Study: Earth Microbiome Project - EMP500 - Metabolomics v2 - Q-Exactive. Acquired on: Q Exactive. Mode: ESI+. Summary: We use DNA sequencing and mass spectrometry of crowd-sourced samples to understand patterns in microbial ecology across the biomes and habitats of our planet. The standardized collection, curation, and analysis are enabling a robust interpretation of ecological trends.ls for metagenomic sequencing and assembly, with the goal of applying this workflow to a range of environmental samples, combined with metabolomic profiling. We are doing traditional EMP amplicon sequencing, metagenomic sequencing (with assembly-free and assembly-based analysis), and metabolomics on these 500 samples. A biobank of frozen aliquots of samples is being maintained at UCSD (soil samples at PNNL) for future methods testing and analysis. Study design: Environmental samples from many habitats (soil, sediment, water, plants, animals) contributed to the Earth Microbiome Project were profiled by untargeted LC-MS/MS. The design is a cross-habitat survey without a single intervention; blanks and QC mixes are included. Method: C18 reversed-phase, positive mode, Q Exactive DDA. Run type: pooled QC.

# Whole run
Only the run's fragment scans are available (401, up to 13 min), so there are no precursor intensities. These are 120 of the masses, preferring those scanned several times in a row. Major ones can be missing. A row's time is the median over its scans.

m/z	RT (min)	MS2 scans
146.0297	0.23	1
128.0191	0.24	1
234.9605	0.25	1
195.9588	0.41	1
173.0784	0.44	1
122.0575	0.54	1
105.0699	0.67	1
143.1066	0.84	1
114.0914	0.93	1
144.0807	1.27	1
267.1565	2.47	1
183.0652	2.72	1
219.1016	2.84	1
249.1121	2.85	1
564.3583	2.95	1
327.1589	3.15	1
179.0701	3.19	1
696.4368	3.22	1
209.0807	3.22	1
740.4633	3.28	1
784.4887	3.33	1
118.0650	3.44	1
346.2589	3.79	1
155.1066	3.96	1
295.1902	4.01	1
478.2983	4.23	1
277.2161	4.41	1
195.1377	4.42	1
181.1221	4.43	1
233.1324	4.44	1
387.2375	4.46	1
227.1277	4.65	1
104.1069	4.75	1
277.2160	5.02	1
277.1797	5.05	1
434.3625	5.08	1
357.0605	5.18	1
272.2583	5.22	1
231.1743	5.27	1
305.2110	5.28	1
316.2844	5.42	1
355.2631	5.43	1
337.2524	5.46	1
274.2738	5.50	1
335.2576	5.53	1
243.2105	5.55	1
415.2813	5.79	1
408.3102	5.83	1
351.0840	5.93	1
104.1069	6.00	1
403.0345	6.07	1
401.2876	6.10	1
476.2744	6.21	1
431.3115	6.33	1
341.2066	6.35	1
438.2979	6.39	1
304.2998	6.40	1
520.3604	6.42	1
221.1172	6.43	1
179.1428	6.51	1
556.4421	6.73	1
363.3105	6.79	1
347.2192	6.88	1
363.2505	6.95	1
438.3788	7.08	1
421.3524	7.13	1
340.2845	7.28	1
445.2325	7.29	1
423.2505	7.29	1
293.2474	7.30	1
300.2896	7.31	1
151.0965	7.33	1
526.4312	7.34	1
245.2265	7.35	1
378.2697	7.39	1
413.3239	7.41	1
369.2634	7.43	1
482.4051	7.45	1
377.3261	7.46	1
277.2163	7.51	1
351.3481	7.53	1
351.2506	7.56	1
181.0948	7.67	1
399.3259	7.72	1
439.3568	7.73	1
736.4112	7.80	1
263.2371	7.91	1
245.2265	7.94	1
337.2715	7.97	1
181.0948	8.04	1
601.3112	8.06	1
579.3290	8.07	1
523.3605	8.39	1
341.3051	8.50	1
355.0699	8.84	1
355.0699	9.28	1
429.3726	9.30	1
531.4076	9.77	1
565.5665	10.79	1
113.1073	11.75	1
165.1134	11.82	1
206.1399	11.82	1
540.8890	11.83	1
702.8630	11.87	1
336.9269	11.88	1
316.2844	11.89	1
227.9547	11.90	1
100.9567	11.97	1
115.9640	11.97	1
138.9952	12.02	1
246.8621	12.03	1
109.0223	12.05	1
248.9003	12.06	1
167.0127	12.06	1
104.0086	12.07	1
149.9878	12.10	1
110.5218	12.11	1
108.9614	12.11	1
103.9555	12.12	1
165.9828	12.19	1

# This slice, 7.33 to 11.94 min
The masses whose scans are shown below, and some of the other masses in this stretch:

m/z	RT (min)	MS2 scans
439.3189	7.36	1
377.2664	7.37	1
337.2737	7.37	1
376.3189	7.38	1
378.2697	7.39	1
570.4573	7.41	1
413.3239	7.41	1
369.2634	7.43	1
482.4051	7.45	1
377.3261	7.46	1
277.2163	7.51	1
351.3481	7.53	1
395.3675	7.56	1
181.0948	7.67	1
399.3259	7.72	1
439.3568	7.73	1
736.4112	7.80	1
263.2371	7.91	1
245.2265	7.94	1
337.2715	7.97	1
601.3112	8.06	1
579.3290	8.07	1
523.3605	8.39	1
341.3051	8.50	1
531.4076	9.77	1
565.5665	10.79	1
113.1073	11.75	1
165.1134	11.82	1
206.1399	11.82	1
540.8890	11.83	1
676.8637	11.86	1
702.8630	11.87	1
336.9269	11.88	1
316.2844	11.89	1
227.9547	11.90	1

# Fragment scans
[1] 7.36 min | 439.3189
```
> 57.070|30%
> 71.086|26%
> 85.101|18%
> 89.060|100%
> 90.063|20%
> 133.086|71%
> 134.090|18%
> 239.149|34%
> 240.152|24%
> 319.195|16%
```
By mass alone: 133.086 C6H13O3+, 89.060 C4H9O2+, 85.101 C6H13+, 71.086 C5H11+. Ranked ion formulas (unconfirmed): C22H48O6P+ 0.23. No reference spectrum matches.

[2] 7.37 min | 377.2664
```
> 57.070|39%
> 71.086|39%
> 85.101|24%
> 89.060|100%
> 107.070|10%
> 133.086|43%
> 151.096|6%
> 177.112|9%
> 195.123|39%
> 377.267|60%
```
Probably MG 18:2, C21H38O4, as [M+Na]+. Another ion of the same compound would help confirm this.
Assigned peaks:
57.070 = C4H9+
71.086 = C5H11+
85.101 = C6H13+
107.070 = C4H11O3+
151.096 = C6H15O4+
377.267 = C21H38NaO4+ precursor

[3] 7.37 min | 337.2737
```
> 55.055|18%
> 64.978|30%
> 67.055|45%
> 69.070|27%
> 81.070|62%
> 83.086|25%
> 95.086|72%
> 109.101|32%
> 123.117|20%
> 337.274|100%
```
Tentatively the lipid MG 18:2 (C21H38O4, [M+H-H2O]+).
Assigned peaks:
55.055 = C4H7+
67.055 = C5H7+
69.070 = C5H9+
81.070 = C6H9+
83.086 = C6H11+
95.086 = C7H11+
109.101 = C8H13+
123.117 = C9H15+
337.274 = C21H37O3+ precursor

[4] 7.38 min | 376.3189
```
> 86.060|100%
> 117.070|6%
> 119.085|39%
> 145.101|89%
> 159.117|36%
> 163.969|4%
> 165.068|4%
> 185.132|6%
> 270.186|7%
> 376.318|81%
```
By mass alone: 159.117 C12H15+, 145.101 C11H13+, 119.085 C9H11+, 117.070 C9H9+, 86.060 C4H8NO+. Formula: undetermined. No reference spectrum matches.

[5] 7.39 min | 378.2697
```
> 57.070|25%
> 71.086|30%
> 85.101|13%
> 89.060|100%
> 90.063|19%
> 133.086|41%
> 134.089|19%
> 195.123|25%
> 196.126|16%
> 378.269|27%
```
By mass alone: 133.086 C6H13O3+, 89.060 C4H9O2+, 85.101 C6H13+, 71.086 C5H11+, 57.070 C4H9+. Formula: undetermined. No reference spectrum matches.

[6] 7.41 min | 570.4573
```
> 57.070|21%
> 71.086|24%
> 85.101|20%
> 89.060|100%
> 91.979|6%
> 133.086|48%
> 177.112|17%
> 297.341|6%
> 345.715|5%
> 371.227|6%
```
Tentatively CCCCCCCCCCCCCOCCOCCOCCOCCOCCOCCOCCOCCO or a related isomer (C29H60O9, [M+NH4]+).
Assigned peaks:
57.070 = C4H9+
71.086 = C5H11+
85.101 = C6H13+
89.060 = C4H9O2+
133.086 = C6H13O3+
177.112 = C8H17O4+
371.227 = C16H35O9+

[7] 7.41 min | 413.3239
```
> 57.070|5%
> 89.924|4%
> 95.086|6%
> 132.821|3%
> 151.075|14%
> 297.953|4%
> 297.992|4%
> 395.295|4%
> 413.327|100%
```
By mass alone: 95.086 C7H11+, 57.070 C4H9+. Formula: undetermined. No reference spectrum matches.

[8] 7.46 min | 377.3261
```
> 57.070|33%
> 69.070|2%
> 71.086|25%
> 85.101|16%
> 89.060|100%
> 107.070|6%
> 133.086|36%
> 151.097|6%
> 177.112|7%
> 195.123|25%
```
Tentatively 2-[2-[2-(2-tridecoxyethoxy)ethoxy]ethoxy]ethanol, CCCCCCCCCCCCCOCCOCCOCCOCCO or a related isomer (C21H44O5, [M+H]+).
Assigned peaks:
57.070 = C4H9+
71.086 = C5H11+
85.101 = C6H13+
107.070 = C4H11O3+
151.097 = C6H15O4+
195.123 = C8H19O5+

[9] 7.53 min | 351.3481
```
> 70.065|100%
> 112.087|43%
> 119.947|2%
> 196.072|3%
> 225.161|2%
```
By mass alone: 112.087 C5H10N3+, 70.065 C4H8N+. Ranked ion formulas (unconfirmed): C21H43N4+ 0.18. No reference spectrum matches.

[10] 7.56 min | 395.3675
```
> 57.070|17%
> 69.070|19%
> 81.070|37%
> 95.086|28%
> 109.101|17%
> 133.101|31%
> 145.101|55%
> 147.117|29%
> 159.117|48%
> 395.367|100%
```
Likely formula C29H50O2 ([M+H-2H2O]+, ion C29H47+).
Assigned peaks:
57.070 = C4H9+
69.070 = C5H9+
81.070 = C6H9+
95.086 = C7H11+
109.101 = C8H13+
133.101 = C10H13+
145.101 = C11H13+
147.117 = C11H15+
159.117 = C12H15+
395.367 = C29H47+ precursor

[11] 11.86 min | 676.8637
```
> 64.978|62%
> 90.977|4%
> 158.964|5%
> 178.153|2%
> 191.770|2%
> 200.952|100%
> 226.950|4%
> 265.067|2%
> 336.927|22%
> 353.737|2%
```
Likely inorganic or metal-containing ion.

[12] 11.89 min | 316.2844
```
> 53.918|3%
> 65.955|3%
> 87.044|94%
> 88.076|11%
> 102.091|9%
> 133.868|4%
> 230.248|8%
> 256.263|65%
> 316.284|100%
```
Likely formula C18H37NO3 ([M+H]+, ion C18H38NO3+).
Possible structures for C18H37NO3 [M+H]+ (probability):
2-[dodecyl(2-hydroxyethyl)amino]ethyl acetate, CCCCCCCCCCCCN(CCO)CCOC(C)=O: 57%
something else: 43%
Assigned peaks:
87.044 = C4H7O2+
88.076 = C4H10NO+
102.091 = C5H12NO+
230.248 = C14H32NO+ (loss of C4H6O2)
256.263 = C16H34NO+ (loss of C2H4O2)
316.284 = C18H38NO3+ precursor

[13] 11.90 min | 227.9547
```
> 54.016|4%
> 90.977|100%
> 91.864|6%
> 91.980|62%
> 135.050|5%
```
Likely inorganic or metal-containing ion. This scan alone may not settle the call.

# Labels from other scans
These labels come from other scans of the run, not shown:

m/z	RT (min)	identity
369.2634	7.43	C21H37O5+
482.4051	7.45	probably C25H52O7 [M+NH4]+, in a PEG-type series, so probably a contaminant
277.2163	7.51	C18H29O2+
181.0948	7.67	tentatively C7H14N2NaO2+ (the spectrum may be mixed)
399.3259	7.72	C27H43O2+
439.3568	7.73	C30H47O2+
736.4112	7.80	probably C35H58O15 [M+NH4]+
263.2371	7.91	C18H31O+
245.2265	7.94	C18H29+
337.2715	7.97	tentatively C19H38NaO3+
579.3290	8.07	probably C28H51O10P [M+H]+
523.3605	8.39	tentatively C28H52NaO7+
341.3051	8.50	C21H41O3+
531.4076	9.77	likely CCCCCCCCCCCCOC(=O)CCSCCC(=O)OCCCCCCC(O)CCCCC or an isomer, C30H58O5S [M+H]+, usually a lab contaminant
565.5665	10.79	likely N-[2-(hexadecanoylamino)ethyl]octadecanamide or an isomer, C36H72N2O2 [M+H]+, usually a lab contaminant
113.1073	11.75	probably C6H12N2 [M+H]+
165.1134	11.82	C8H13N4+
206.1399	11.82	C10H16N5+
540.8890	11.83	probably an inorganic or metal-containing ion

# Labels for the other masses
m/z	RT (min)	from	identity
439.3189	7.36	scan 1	not assigned
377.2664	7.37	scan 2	likely MG 18:2, C21H38O4 [M+Na]+
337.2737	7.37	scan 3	tentatively MG 18:2, C21H38O4 [M+H-H2O]+
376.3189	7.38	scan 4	not assigned
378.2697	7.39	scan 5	not assigned
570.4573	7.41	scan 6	tentatively CCCCCCCCCCCCCOCCOCCOCCOCCOCCOCCOCCOCCO or an isomer, C29H60O9 [M+NH4]+, usually a lab contaminant
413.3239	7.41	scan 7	not assigned
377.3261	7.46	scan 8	tentatively 2-[2-[2-(2-tridecoxyethoxy)ethoxy]ethoxy]ethanol or an isomer, C21H44O5 [M+H]+, usually a lab contaminant
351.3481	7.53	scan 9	not assigned
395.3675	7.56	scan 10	probably C29H50O2 [M+H-2H2O]+
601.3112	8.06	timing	probably [M+Na]+ of the molecule that gives 579.3290 (C28H51O10P)
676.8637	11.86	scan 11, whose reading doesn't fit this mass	not assigned
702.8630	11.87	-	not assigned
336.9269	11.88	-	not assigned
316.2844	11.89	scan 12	probably C18H37NO3 [M+H]+
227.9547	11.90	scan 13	probably an inorganic or metal-containing ion

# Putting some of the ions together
- At 8.07 min, 2 masses probably come from one molecule, C28H51O10P: 579.3290 [M+H]+ and 601.3112 [M+Na]+.